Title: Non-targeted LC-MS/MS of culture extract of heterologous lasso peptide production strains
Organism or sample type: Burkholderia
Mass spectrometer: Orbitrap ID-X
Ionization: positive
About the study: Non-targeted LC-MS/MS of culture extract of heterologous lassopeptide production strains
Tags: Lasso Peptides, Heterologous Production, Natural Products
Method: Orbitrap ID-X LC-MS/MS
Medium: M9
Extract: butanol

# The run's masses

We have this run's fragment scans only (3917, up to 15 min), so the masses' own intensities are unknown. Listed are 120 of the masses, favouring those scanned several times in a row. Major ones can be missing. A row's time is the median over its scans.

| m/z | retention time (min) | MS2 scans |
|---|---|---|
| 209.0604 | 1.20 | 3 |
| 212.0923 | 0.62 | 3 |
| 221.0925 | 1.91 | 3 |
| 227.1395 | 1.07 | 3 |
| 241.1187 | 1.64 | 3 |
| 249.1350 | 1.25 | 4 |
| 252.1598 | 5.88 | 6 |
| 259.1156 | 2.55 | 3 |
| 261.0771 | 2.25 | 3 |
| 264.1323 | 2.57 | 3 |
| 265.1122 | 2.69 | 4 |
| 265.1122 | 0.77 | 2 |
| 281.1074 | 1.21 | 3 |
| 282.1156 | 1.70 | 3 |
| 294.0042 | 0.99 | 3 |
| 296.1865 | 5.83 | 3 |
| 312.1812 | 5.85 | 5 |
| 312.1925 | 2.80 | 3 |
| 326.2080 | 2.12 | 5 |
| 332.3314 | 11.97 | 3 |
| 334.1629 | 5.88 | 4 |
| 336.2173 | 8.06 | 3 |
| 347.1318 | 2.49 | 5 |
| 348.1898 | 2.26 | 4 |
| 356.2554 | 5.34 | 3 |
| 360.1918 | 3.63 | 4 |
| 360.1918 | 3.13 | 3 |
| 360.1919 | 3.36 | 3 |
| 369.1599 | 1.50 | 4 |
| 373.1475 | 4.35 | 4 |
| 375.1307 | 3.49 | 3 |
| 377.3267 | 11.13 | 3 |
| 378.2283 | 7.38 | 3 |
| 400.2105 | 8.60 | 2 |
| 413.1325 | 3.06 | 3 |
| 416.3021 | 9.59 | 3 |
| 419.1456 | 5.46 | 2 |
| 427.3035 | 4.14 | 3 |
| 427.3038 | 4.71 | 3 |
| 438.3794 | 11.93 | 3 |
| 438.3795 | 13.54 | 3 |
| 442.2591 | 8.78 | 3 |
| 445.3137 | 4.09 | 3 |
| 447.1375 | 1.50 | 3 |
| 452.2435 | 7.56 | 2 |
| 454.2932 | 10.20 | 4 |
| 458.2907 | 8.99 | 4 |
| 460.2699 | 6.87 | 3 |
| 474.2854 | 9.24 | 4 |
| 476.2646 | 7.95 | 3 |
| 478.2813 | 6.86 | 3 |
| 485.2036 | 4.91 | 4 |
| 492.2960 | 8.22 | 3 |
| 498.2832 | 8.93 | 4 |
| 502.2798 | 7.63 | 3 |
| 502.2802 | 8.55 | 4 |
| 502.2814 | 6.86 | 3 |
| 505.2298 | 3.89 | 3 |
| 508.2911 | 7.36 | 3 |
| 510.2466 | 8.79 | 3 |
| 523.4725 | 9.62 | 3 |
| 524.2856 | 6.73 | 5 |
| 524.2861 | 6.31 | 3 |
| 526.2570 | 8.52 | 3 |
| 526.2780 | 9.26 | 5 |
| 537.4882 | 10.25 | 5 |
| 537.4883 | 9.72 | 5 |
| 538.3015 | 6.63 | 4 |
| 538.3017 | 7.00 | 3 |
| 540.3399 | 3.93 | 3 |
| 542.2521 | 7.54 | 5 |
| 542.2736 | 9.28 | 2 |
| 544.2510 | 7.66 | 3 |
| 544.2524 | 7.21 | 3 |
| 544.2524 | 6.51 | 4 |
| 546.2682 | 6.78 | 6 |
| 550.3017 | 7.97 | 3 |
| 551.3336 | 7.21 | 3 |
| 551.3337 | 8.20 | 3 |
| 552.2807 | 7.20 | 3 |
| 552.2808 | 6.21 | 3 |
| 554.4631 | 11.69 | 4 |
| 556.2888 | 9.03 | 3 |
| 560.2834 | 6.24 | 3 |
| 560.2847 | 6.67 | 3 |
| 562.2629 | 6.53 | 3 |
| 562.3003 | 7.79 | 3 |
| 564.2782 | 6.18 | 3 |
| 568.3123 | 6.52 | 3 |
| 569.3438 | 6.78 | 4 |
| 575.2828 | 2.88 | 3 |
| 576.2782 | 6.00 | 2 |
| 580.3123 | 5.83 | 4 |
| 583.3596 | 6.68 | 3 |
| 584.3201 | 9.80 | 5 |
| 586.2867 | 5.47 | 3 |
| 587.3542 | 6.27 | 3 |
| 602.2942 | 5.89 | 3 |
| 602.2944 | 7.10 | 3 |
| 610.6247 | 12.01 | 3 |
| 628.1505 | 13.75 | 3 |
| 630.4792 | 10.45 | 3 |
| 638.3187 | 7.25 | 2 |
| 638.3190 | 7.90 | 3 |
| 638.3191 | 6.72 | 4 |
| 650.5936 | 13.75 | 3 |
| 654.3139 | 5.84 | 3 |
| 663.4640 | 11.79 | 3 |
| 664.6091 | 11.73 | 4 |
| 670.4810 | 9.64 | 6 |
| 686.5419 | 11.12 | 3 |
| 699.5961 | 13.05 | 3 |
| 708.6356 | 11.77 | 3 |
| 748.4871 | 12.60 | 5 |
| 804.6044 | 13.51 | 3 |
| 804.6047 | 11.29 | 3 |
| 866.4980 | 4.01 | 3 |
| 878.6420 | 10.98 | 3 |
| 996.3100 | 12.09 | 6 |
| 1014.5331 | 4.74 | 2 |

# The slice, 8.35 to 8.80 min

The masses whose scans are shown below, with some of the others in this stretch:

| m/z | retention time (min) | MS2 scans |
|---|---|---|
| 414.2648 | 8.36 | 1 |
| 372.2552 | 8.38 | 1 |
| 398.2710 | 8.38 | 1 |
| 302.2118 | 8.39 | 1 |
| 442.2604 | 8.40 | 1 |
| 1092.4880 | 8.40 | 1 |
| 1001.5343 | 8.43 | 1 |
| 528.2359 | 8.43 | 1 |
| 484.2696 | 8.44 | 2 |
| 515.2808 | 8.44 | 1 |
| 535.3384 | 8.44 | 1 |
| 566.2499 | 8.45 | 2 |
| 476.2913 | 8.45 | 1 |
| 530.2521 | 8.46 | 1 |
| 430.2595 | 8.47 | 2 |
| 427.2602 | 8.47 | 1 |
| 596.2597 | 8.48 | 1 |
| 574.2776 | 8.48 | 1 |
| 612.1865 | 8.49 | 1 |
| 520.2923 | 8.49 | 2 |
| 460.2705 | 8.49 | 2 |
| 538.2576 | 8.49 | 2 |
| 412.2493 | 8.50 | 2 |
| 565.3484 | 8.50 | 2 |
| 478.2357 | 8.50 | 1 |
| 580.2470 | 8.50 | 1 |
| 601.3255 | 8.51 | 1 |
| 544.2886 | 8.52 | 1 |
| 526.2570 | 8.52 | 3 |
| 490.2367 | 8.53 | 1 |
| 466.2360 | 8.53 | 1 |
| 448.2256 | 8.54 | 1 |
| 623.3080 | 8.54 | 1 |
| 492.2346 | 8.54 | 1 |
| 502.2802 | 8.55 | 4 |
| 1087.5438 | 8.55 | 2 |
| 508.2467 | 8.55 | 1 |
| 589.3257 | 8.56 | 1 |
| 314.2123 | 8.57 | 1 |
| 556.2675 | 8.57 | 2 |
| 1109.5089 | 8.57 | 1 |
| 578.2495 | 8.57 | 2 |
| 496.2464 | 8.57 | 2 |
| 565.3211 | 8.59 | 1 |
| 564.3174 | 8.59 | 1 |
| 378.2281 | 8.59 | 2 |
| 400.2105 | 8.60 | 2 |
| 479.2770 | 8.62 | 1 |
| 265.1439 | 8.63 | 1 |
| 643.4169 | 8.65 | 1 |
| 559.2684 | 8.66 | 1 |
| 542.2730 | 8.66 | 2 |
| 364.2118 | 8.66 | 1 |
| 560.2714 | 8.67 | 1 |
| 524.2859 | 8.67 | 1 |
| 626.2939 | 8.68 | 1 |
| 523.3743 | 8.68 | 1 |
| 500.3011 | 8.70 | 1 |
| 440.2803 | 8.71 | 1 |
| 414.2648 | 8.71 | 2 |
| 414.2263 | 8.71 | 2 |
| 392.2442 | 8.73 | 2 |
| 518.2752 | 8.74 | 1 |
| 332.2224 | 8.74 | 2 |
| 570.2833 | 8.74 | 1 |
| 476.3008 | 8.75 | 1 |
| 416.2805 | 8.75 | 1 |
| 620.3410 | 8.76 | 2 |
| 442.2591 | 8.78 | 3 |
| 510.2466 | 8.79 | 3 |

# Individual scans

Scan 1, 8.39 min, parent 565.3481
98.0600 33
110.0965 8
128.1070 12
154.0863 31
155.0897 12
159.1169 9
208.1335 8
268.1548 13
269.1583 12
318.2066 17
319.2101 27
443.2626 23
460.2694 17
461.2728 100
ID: Composition C30H49N2O8+; not identified further.
Peaks: 98.0600 C5H8NO+ | 110.0965 C7H12N+ | 128.1070 C7H14NO+ | 154.0863 C8H12NO2+ | 159.1169 C12H15+ | 208.1335 C12H18NO2+ | 268.1548 C14H22NO4+ | 269.1583 C11H25O7+ | 318.2066 C19H28NO3+ | 319.2101 C16H31O6+ | 443.2626 C23H39O8+ (C7H10N2 lost) | 460.2694 C26H38NO6+ (C4H11NO2 lost)

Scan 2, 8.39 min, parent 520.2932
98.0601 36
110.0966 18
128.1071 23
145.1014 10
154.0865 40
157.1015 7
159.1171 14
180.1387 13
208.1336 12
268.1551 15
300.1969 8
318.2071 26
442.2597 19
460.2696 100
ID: C28H42NO8+; most likely C28H41NO8 as [M+H]+. No structure assigned.
Ranked candidates: 0.20 Thailanstatin D, CC(=O)OC(C)C=CC(=O)NC1CC(C)C(CC=C(C)C=CC2CC3(CO3)CC(CC(=O)O)O2)OC1C as [M+H]+ | 0.04 CC(=O)OC(C)C=CC(=O)NC1CC(C)C(CC=C(C)C=CC2OC(CC(=O)O)CC(CO)C2O)OC1C as [M+H-H2O]+ | 0.04 CC(=O)OC(C)C=CC(=O)NC1CC(C)C(CC=C(C)C=CC2OC(CC=O)CC3(CO3)C2O)OC1C as [M+H]+ | 0.72 not listed
Peaks: 98.0601 C5H8NO+ | 110.0966 C7H12N+ | 128.1071 C7H14NO+ | 145.1014 C11H13+ | 154.0865 C8H12NO2+ | 157.1015 C12H13+ | 159.1171 C12H15+ | 180.1387 C11H18NO+ | 208.1336 C12H18NO2+ | 268.1551 C14H22NO4+ | 300.1969 C19H26NO2+ | 318.2071 C19H28NO3+ | 442.2597 C26H36NO5+ (C2H6O3 lost) | 460.2696 C26H38NO6+ (C2H4O2 lost)

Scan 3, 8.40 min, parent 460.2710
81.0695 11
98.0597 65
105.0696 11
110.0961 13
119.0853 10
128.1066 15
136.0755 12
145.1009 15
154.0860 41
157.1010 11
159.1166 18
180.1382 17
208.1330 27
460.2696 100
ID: Composition C26H38NO6+; not identified further. Possibly formed in the source.
Peaks: 81.0695 C6H9+ | 98.0597 C5H8NO+ | 105.0696 C8H9+ | 110.0961 C7H12N+ | 119.0853 C9H11+ | 128.1066 C7H14NO+ | 136.0755 C8H10NO+ | 145.1009 C11H13+ | 154.0860 C8H12NO2+ | 157.1010 C12H13+ | 159.1166 C12H15+ | 180.1382 C11H18NO+ | 208.1330 C12H18NO2+ | 460.2696 precursor

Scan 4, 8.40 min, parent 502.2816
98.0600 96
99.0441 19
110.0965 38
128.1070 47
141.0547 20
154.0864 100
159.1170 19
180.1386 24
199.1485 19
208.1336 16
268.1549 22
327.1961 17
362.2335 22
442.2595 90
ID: C28H40NO7+; most likely C28H41NO8 as [M+H-H2O]+. No structure assigned.
Ranked candidates for C28H41NO8 [M+H-H2O]+: 0.19 Thailanstatin D, CC(=O)OC(C)C=CC(=O)NC1CC(C)C(CC=C(C)C=CC2CC3(CO3)CC(CC(=O)O)O2)OC1C | 0.07 CC(=O)OC(C)C=CC(=O)NC1CC(C)C(CC=C(C)C=CC2OC(CC=O)CC3(CO3)C2O)OC1C | 0.06 Spliceostatin D, C=C1CC(CC(=O)O)OC(C=CC(C)=CCC2OC(C)C(NC(=O)C=CC(C)OC(C)=O)CC2C)C1O | 0.68 not listed
Peaks: 98.0600 C5H8NO+ | 99.0441 C5H7O2+ | 110.0965 C7H12N+ | 128.1070 C7H14NO+ | 141.0547 C7H9O3+ | 154.0864 C8H12NO2+ | 159.1170 C12H15+ | 180.1386 C11H18NO+ | 199.1485 C15H19+ | 208.1336 C12H18NO2+ | 268.1549 C14H22NO4+ | 327.1961 C21H27O3+ (C7H13NO4 lost) | 362.2335 C21H32NO4+ (C7H8O3 lost) | 442.2595 C26H36NO5+ (C2H4O2 lost)

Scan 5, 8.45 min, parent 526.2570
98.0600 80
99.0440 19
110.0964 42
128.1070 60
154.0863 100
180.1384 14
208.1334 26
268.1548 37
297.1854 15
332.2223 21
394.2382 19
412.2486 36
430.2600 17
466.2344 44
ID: C27H41ClNO7+; most likely C27H40ClNO7 as [M+H]+. No structure assigned.
Ranked candidates for C27H42ClNO8 [M+H-H2O]+: 0.10 CC(=O)OC(C)C=CC(=O)NC1CC(C)C(CC=C(C)C=CC2OC(C)(O)CC(O)(CCl)C2O)OC1C | 0.90 not listed
Peaks: 98.0600 C5H8NO+ | 99.0440 C5H7O2+ | 110.0964 C7H12N+ | 128.1070 C7H14NO+ | 154.0863 C8H12NO2+ | 180.1384 C11H18NO+ | 208.1334 C12H18NO2+ | 268.1548 C14H22NO4+ | 297.1854 C20H25O2+ | 332.2223 C20H30NO3+ (C7H11ClO4 lost) | 394.2382 C25H32NO3+ | 412.2486 C25H34NO4+ | 430.2600 C25H36NO5+ (C2H5ClO2 lost) | 466.2344 C25H37ClNO5+ (C2H4O2 lost)

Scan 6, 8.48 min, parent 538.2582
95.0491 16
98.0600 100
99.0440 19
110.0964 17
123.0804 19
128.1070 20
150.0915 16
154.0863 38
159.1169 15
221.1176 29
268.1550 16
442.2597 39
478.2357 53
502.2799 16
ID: Tentative composition C28H41ClNO7+. This ion alone may not settle the call.
Peaks: 95.0491 C6H7O+ | 98.0600 C5H8NO+ | 99.0440 C5H7O2+ | 110.0964 C7H12N+ | 123.0804 C8H11O+ | 128.1070 C7H14NO+ | 150.0915 C9H12NO+ | 154.0863 C8H12NO2+ | 159.1169 C12H15+ | 221.1176 C13H17O3+ | 268.1550 C14H22NO4+ | 442.2597 C26H36NO5+ (C2H5ClO2 lost) | 478.2357 C26H37ClNO5+ (C2H4O2 lost) | 502.2799 C28H40NO7+ (HCl lost)

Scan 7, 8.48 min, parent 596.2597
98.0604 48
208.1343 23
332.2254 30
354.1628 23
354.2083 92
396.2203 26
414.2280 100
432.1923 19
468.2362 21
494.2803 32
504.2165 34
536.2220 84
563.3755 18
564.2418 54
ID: By mass alone: 98.0604 C5H8NO+.

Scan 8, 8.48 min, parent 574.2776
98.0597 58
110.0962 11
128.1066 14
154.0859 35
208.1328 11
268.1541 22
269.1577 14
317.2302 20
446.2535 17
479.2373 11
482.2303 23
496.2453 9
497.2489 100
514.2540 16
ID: Tentative composition C28H45ClNO9+. This ion alone may not settle the call.
Peaks: 98.0597 C5H8NO+ | 110.0962 C7H12N+ | 128.1066 C7H14NO+ | 154.0859 C8H12NO2+ | 208.1328 C12H18NO2+ | 268.1541 C14H22NO4+ | 446.2535 C25H36NO6+ | 482.2303 C25H37ClNO6+ (C3H8O3 lost) | 496.2453 C26H39ClNO6+ (C2H6O3 lost) | 497.2489 C23H42ClO9+ (C5H3N lost) | 514.2540 C26H41ClNO7+ (C2H4O2 lost)

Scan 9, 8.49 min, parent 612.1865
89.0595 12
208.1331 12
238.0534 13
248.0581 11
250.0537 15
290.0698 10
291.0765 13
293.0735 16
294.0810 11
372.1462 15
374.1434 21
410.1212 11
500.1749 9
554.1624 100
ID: By mass alone: 89.0595 C4H9O2+.

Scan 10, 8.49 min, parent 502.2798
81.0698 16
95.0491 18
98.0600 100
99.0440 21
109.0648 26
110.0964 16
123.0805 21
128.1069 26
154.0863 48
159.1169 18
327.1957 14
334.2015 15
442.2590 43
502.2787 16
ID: Composition C28H40NO7+; not identified further.
Peaks: 81.0698 C6H9+ | 95.0491 C6H7O+ | 98.0600 C5H8NO+ | 99.0440 C5H7O2+ | 109.0648 C7H9O+ | 110.0964 C7H12N+ | 123.0805 C8H11O+ | 128.1069 C7H14NO+ | 154.0863 C8H12NO2+ | 159.1169 C12H15+ | 327.1957 C21H27O3+ (C7H13NO4 lost) | 334.2015 C19H28NO4+ (C9H12O3 lost) | 442.2590 C26H36NO5+ (C2H4O2 lost) | 502.2787 precursor

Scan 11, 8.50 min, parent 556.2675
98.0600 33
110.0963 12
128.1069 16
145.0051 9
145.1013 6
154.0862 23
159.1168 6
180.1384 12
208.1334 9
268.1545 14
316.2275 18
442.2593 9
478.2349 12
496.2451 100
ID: C28H43ClNO8+; most likely C28H42ClNO8 as [M+H]+. No structure assigned.
Ranked candidates for C28H42ClNO8 [M+H]+: 0.18 Spliceostatin F, CC(=O)OC(C)C=CC(=O)NC1CC(C)C(CC=C(C)C=CC2CC(O)(CCl)CC(CC(=O)O)O2)OC1C | 0.82 not listed
Peaks: 98.0600 C5H8NO+ | 110.0963 C7H12N+ | 128.1069 C7H14NO+ | 145.0051 C6H6ClO2+ | 145.1013 C11H13+ | 154.0862 C8H12NO2+ | 159.1168 C12H15+ | 180.1384 C11H18NO+ | 208.1334 C12H18NO2+ | 268.1545 C14H22NO4+ | 316.2275 C20H30NO2+ | 442.2593 C26H36NO5+ | 478.2349 C26H37ClNO5+ (C2H6O3 lost) | 496.2451 C26H39ClNO6+ (C2H4O2 lost)

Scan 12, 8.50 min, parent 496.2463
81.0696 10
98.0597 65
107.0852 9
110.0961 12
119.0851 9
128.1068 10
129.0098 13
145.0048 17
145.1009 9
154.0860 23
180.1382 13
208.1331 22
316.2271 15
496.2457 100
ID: Tentative formulas, best first: C25H39NO7P+ 0.87. If right, neutral C25H38NO7P, [M+H]+. If C25H39NO7P+: peaks explained: 316.2271 C20H30NO2+, 208.1331 C12H18NO2+, 180.1382 C11H18NO+, 154.0860 C8H12NO2+, 145.1009 C11H13+, 145.0048 C5H6O3P+, 128.1068 C7H14NO+, 119.0851 C9H11+, 110.0961 C7H12N+, 107.0852 C8H11+, 98.0597 C5H8NO+, 81.0696 C6H9+.

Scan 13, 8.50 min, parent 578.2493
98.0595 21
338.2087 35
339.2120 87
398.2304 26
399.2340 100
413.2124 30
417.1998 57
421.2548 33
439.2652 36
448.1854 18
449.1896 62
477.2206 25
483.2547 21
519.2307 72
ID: Comes out with scan 11, and the two masses fit one molecule, C28H42ClNO8, as [M+H]+ there and [M+Na]+ here. [M+Na]+ of C28H42ClNO8; a weak lead is Spliceostatin F, CC(=O)OC(C)C=CC(=O)NC1CC(C)C(CC=C(C)C=CC2CC(O)(CCl)CC(CC(=O)O)O2)OC1C or something close to it. A better scan would help confirm this.
Ranked candidates for C28H42ClNO8 [M+Na]+: 0.37 Spliceostatin F, CC(=O)OC(C)C=CC(=O)NC1CC(C)C(CC=C(C)C=CC2CC(O)(CCl)CC(CC(=O)O)O2)OC1C | 0.63 not listed
Peaks: 98.0595 C5H8NO+ | 339.2120 C26H27+ | 399.2340 C19H36NaO7+ (C9H6ClNO lost) | 413.2124 C25H32ClNO2+• | 417.1998 C19H35ClNaO6+ (C9H7NO2 lost) | 421.2548 C22H38NaO6+ (C6H4ClNO2 lost) | 439.2652 C22H40NaO7+ (C6H2ClNO lost) | 448.1854 C22H32ClNNaO5+ (C6H10O3 lost) | 449.1896 C19H35ClNaO8+ (C9H7N lost)

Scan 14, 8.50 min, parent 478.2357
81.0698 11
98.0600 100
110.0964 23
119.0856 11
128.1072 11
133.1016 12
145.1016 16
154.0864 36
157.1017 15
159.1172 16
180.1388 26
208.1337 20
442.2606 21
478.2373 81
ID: Tentative formulas, best first: C25H37NO6P+ 0.82. If right, neutral C25H36NO6P, [M+H]+. If C25H37NO6P+: assigned ions: 208.1337 C12H18NO2+, 180.1388 C11H18NO+, 159.1172 C12H15+, 157.1017 C12H13+, 154.0864 C8H12NO2+, 145.1016 C11H13+, 133.1016 C10H13+, 128.1072 C7H14NO+, 119.0856 C9H11+, 110.0964 C7H12N+, 98.0600 C5H8NO+, 81.0698 C6H9+.

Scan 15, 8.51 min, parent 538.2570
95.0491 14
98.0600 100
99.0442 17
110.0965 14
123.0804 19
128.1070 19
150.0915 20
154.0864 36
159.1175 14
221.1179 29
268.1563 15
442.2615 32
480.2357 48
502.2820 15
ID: Tentative composition C28H41ClNO7+. This ion alone may not settle the call.
Peaks: 95.0491 C6H7O+ | 98.0600 C5H8NO+ | 99.0442 C5H7O2+ | 110.0965 C7H12N+ | 123.0804 C8H11O+ | 128.1070 C7H14NO+ | 150.0915 C9H12NO+ | 154.0864 C8H12NO2+ | 159.1175 C12H15+ | 221.1179 C13H17O3+ | 502.2820 C28H40NO7+ (HCl lost)

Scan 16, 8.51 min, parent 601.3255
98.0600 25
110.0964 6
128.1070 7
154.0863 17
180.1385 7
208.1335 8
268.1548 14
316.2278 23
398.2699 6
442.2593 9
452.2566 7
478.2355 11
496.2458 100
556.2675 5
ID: By mass alone: 154.0863 C8H12NO2+, 128.1070 C7H14NO+, 110.0964 C7H12N+, 98.0600 C5H8NO+.

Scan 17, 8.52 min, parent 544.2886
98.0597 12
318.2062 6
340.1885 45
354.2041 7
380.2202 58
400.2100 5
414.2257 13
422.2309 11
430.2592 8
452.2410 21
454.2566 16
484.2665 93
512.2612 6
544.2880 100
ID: Composition C28H43NNaO8+; not identified further.
Peaks: 98.0597 C5H8NO+ | 318.2062 C19H28NO3+ | 340.1885 C19H27NNaO3+ | 354.2041 C20H29NNaO3+ (C8H14O5 lost) | 380.2202 C22H31NNaO3+ (C6H12O5 lost) | 430.2592 C25H36NO5+ (C3H7NaO3 lost) | 484.2665 C26H39NNaO6+ (C2H4O2 lost) | 512.2612 C27H39NNaO7+ (CH4O lost) | 544.2880 precursor

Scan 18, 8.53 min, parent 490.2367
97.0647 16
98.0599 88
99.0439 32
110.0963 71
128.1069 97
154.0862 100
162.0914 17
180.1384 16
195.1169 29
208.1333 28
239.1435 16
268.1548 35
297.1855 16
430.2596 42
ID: Appears at about the same time as scan 5, and the two masses fit one molecule, C27H40ClNO7, as [M+H]+ there and [M+H-2H2O]+ here. Without that clue: By mass alone: 154.0862 C8H12NO2+, 128.1069 C7H14NO+, 110.0963 C7H12N+, 99.0439 C5H7O2+, 98.0599 C5H8NO+, 97.0647 C6H9O+. Tentative formulas, best first: C26H37NO6P+ 0.26.

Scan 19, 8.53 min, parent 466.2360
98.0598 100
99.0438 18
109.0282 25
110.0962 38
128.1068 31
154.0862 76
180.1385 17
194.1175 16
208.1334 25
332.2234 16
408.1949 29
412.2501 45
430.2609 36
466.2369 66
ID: By mass alone: 154.0862 C8H12NO2+, 128.1068 C7H14NO+, 110.0962 C7H12N+, 109.0282 C6H5O2+, 99.0438 C5H7O2+, 98.0598 C5H8NO+.

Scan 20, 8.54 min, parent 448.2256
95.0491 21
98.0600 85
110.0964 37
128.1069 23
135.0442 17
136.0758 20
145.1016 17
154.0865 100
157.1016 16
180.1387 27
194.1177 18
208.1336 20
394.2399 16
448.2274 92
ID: By mass alone: 157.1016 C12H13+, 154.0865 C8H12NO2+, 145.1016 C11H13+, 136.0758 C8H10NO+, 128.1069 C7H14NO+, 110.0964 C7H12N+, 98.0600 C5H8NO+, 95.0491 C6H7O+. Often a marker: 136.0758 (tyrosine immonium); isomers are possible.

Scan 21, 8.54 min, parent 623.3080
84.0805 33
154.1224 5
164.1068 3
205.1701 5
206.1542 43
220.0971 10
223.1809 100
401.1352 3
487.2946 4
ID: C33H43N4O8+; most likely C33H42N4O8 as [M+H]+. No structure assigned. Class: Benzene and substituted derivatives.
Peaks: 84.0805 C5H10N+ | 154.1224 C9H16NO+ | 205.1701 C13H21N2+ | 206.1542 C13H20NO+ | 220.0971 C12H14NO3+ | 223.1809 C13H23N2O+ | 487.2946 C31H39N2O3+ (C2H4N2O5 lost)

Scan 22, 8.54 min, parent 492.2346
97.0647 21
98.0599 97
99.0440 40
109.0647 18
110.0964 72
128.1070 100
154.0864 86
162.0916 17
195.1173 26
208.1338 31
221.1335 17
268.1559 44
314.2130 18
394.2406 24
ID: By mass alone: 154.0864 C8H12NO2+, 128.1070 C7H14NO+, 110.0964 C7H12N+, 109.0647 C7H9O+, 99.0440 C5H7O2+, 98.0599 C5H8NO+, 97.0647 C6H9O+.

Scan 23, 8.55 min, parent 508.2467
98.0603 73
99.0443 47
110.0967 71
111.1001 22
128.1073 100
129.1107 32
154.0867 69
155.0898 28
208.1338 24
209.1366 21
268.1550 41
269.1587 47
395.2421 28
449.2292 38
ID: Tentative composition C27H39ClNO6+. This ion alone may not settle the call.
Peaks: 98.0603 C5H8NO+ | 99.0443 C5H7O2+ | 110.0967 C7H12N+ | 128.1073 C7H14NO+ | 154.0867 C8H12NO2+ | 208.1338 C12H18NO2+ | 268.1550 C14H22NO4+ | 395.2421 C22H35O6+ (C5H4ClN lost)

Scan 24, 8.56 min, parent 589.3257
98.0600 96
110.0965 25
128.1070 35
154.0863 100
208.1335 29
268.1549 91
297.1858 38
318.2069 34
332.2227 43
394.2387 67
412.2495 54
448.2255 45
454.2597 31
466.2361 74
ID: By mass alone: 154.0863 C8H12NO2+, 128.1070 C7H14NO+, 110.0965 C7H12N+, 98.0600 C5H8NO+.

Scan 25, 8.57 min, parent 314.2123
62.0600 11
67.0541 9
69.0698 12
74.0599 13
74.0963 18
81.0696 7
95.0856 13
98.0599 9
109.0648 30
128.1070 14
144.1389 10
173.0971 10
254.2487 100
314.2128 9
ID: Composition C20H28NO2+; not identified further. This ion alone may not settle the call.
Peaks: 62.0600 C2H8NO+ | 67.0541 C5H7+ | 69.0698 C5H9+ | 74.0599 C3H8NO+ | 74.0963 C4H12N+ | 81.0696 C6H9+ | 95.0856 C7H11+ | 98.0599 C5H8NO+ | 109.0648 C7H9O+ | 128.1070 C7H14NO+ (C13H14O lost) | 144.1389 C8H18NO+ (C12H10O lost) | 314.2128 precursor

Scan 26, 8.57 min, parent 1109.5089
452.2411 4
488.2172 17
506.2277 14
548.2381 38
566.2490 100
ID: Tentative composition C54H84Cl2N2NaO16+. This ion alone may not settle the call. Some main peaks are unassigned, so the spectrum may be mixed.

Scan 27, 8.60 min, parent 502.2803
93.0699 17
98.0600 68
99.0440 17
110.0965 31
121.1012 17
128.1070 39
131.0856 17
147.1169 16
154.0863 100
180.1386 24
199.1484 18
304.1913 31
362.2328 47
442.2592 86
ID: C28H40NO7+; most likely C28H41NO8 as [M+H-H2O]+. No structure assigned.
Ranked candidates for C28H41NO8 [M+H-H2O]+: 0.19 Thailanstatin D, CC(=O)OC(C)C=CC(=O)NC1CC(C)C(CC=C(C)C=CC2CC3(CO3)CC(CC(=O)O)O2)OC1C | 0.07 CC(=O)OC(C)C=CC(=O)NC1CC(C)C(CC=C(C)C=CC2OC(CC=O)CC3(CO3)C2O)OC1C | 0.06 Spliceostatin D, C=C1CC(CC(=O)O)OC(C=CC(C)=CCC2OC(C)C(NC(=O)C=CC(C)OC(C)=O)CC2C)C1O | 0.68 not listed
Peaks: 93.0699 C7H9+ | 98.0600 C5H8NO+ | 99.0440 C5H7O2+ | 110.0965 C7H12N+ | 121.1012 C9H13+ | 128.1070 C7H14NO+ | 131.0856 C10H11+ | 147.1169 C11H15+ | 154.0863 C8H12NO2+ | 180.1386 C11H18NO+ | 199.1484 C15H19+ | 304.1913 C18H26NO3+ (C10H14O4 lost) | 362.2328 C21H32NO4+ (C7H8O3 lost) | 442.2592 C26H36NO5+ (C2H4O2 lost)

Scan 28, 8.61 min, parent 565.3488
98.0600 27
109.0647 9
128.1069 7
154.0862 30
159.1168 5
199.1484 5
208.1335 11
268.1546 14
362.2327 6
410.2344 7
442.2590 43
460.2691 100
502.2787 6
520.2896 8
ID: C30H49N2O8+; most likely C30H45NO8 as [M+NH4]+. No structure assigned.
Ranked candidates for C30H45NO8 [M+NH4]+: 0.09 CC(C=CC1CC2(CO2)CC(CC(=O)O)O1)=CCC1OC(C)C(NC(=O)C=CC(C)OC(=O)C(C)C)CC1C (in silico) | 0.06 COC(=O)CC1CC2(CO2)C(C)C(C=CC(C)=CCC2OC(C)C(NC(=O)C=CC(C)OC(C)=O)CC2C)O1 | 0.06 CCC(=O)CC1CC2(CO2)C(O)C(C=CC(C)=CCC2OC(C)C(NC(=O)C=CC(C)OC(C)=O)CC2C)O1 | 0.79 not listed
Peaks: 98.0600 C5H8NO+ | 109.0647 C7H9O+ | 128.1069 C7H14NO+ | 154.0862 C8H12NO2+ | 159.1168 C12H15+ | 199.1484 C15H19+ | 208.1335 C12H18NO2+ | 268.1546 C14H22NO4+ | 362.2327 C21H32NO4+ | 460.2691 C26H38NO6+ (C4H11NO2 lost) | 502.2787 C28H40NO7+ | 520.2896 C28H42NO8+ (C2H7N lost)

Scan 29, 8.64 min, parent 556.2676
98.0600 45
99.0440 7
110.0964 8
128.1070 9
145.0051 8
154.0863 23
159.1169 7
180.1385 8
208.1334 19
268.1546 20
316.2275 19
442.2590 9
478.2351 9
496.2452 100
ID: Appears at about the same time as scan 13, and together they fit one molecule, C28H42ClNO8, as [M+Na]+ there and [M+H]+ here. The ion is then C28H43ClNO8+.
Ranked candidates for C28H42ClNO8 [M+H]+: 0.18 Spliceostatin F, CC(=O)OC(C)C=CC(=O)NC1CC(C)C(CC=C(C)C=CC2CC(O)(CCl)CC(CC(=O)O)O2)OC1C | 0.82 not listed
Peaks: 98.0600 C5H8NO+ | 99.0440 C5H7O2+ | 110.0964 C7H12N+ | 128.1070 C7H14NO+ | 145.0051 C6H6ClO2+ | 154.0863 C8H12NO2+ | 159.1169 C12H15+ | 180.1385 C11H18NO+ | 208.1334 C12H18NO2+ | 268.1546 C14H22NO4+ | 316.2275 C20H30NO2+ | 442.2590 C26H36NO5+ | 478.2351 C26H37ClNO5+ (C2H6O3 lost) | 496.2452 C26H39ClNO6+ (C2H4O2 lost)

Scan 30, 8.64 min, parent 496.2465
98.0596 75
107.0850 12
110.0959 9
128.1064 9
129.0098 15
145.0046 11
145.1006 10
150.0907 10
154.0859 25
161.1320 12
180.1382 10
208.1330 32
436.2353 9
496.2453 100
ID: Tentative formulas, best first: C25H39NO7P+ 0.87. If right, neutral C25H38NO7P, [M+H]+. If C25H39NO7P+: assigned ions: 208.1330 C12H18NO2+, 180.1382 C11H18NO+, 161.1320 C12H17+, 154.0859 C8H12NO2+, 150.0907 C9H12NO+, 145.1006 C11H13+, 145.0046 C5H6O3P+, 128.1064 C7H14NO+, 110.0959 C7H12N+, 107.0850 C8H11+, 98.0596 C5H8NO+.

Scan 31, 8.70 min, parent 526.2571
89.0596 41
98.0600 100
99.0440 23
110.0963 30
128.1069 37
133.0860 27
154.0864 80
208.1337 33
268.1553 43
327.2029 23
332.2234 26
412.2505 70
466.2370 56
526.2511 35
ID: C27H41ClNO7+; most likely C27H40ClNO7 as [M+H]+. No structure assigned.
Ranked candidates for C27H42ClNO8 [M+H-H2O]+: 0.10 CC(=O)OC(C)C=CC(=O)NC1CC(C)C(CC=C(C)C=CC2OC(C)(O)CC(O)(CCl)C2O)OC1C | 0.90 not listed
Peaks: 98.0600 C5H8NO+ | 99.0440 C5H7O2+ | 110.0963 C7H12N+ | 128.1069 C7H14NO+ | 154.0864 C8H12NO2+ | 208.1337 C12H18NO2+ | 268.1553 C14H22NO4+ | 327.2029 C17H29NO5+• | 332.2234 C20H30NO3+ (C7H11ClO4 lost) | 466.2370 C25H37ClNO5+ (C2H4O2 lost) | 526.2511 precursor

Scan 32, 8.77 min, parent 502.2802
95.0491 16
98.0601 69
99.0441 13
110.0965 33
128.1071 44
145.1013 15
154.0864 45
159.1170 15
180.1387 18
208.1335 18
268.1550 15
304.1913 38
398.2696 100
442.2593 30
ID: C28H40NO7+; most likely C28H41NO8 as [M+H-H2O]+. No structure assigned.
Ranked candidates for C28H41NO8 [M+H-H2O]+: 0.19 Thailanstatin D, CC(=O)OC(C)C=CC(=O)NC1CC(C)C(CC=C(C)C=CC2CC3(CO3)CC(CC(=O)O)O2)OC1C | 0.07 CC(=O)OC(C)C=CC(=O)NC1CC(C)C(CC=C(C)C=CC2OC(CC=O)CC3(CO3)C2O)OC1C | 0.06 Spliceostatin D, C=C1CC(CC(=O)O)OC(C=CC(C)=CCC2OC(C)C(NC(=O)C=CC(C)OC(C)=O)CC2C)C1O | 0.68 not listed
Peaks: 95.0491 C6H7O+ | 98.0601 C5H8NO+ | 99.0441 C5H7O2+ | 110.0965 C7H12N+ | 128.1071 C7H14NO+ | 145.1013 C11H13+ | 154.0864 C8H12NO2+ | 159.1170 C12H15+ | 180.1387 C11H18NO+ | 208.1335 C12H18NO2+ | 268.1550 C14H22NO4+ | 304.1913 C18H26NO3+ (C10H14O4 lost) | 398.2696 C25H36NO3+ (C3H4O4 lost) | 442.2593 C26H36NO5+ (C2H4O2 lost)

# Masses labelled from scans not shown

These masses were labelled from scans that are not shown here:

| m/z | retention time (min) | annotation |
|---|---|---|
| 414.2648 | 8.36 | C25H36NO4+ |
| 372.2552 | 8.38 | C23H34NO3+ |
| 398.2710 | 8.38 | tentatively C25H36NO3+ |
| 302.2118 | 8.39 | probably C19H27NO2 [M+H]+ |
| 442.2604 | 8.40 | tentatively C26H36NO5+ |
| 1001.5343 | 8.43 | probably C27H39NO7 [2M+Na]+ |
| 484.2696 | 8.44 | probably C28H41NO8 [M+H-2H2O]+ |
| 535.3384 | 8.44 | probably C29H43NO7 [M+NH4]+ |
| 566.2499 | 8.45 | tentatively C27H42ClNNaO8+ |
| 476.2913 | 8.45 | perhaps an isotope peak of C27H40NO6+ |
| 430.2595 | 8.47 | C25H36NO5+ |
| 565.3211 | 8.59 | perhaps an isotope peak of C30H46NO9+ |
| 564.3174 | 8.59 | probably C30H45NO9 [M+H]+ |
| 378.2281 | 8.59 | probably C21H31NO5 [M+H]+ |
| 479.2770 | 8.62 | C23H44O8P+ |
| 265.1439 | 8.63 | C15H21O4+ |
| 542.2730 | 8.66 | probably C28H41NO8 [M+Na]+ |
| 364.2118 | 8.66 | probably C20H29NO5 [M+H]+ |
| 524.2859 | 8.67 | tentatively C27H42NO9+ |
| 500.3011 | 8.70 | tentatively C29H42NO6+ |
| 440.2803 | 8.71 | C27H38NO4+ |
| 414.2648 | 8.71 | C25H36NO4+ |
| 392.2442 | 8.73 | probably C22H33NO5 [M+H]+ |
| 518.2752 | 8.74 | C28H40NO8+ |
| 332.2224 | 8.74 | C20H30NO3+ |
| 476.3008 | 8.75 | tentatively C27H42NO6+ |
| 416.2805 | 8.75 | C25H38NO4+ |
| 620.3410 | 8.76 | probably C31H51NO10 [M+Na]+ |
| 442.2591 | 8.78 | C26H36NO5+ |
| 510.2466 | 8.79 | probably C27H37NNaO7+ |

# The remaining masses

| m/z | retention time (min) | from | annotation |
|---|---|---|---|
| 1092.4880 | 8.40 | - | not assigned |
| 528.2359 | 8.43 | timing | probably [M+K]+ of the molecule that gives 1001.5343 (C27H39NO7) |
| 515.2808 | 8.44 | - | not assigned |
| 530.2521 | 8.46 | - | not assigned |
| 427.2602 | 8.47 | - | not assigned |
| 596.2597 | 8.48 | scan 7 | not assigned |
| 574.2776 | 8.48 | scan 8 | tentatively C28H45ClNO9+ |
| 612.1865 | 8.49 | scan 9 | not assigned |
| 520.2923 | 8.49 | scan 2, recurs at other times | probably C28H41NO8 [M+H]+ (perhaps background, or a peak's tail) |
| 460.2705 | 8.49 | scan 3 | C26H38NO6+ |
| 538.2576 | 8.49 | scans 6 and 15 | tentatively C28H41ClNO7+ |
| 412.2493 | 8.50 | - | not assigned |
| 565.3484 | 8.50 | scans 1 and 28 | probably C30H45NO8 [M+NH4]+ |
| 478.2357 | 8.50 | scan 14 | not assigned |
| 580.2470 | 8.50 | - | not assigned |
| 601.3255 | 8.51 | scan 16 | not assigned |
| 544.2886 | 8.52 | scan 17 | C28H43NNaO8+ |
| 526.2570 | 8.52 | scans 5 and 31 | probably C27H40ClNO7 [M+H]+ |
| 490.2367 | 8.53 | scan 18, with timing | probably [M+H-2H2O]+ of the molecule that gives 526.2570 (C27H40ClNO7) |
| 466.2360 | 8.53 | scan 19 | not assigned |
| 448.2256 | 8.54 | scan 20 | not assigned |
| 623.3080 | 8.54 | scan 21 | probably C33H42N4O8 [M+H]+ |
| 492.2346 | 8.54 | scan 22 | not assigned |
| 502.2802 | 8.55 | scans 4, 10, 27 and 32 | probably C28H41NO8 [M+H-H2O]+ |
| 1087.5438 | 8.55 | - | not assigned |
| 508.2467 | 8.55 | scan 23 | tentatively C27H39ClNO6+ |
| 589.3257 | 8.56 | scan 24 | not assigned |
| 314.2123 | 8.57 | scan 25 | probably C20H28NO2+ |
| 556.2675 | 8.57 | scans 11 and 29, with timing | probably [M+H]+ of the molecule that gives 578.2495 (tentatively Spliceostatin F or an isomer) |
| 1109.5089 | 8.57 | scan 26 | tentatively C54H84Cl2N2NaO16+ (the spectrum may be mixed) |
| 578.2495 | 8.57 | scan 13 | tentatively Spliceostatin F or an isomer, C28H42ClNO8 [M+Na]+ |
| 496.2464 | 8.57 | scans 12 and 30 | not assigned |
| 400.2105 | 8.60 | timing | probably [M+Na]+ of the molecule that gives 378.2281 (C21H31NO5) |
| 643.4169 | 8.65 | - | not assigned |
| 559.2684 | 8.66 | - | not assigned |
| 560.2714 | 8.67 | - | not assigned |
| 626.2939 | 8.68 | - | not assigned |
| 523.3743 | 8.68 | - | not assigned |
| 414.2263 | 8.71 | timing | probably [M+Na]+ of the molecule that gives 392.2442 (C22H33NO5) |
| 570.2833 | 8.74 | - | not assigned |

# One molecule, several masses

- At 8.43 min, 2 masses probably come from one molecule, C27H39NO7: 1001.5343 [2M+Na]+ and 528.2359 [M+K]+.
- At 8.52 min, 2 masses probably come from one molecule, C27H40ClNO7: 526.2570 [M+H]+ and 490.2367 [M+H-2H2O]+.
- At 8.57 min, 2 masses probably come from one molecule, tentatively Spliceostatin F or an isomer (C28H42ClNO8): 578.2495 [M+Na]+ and 556.2675 [M+H]+.
- At 8.59 min, 2 masses probably come from one molecule, C21H31NO5: 378.2281 [M+H]+ and 400.2105 [M+Na]+.
- At 8.73 min, 2 masses probably come from one molecule, C22H33NO5: 392.2442 [M+H]+ and 414.2263 [M+Na]+.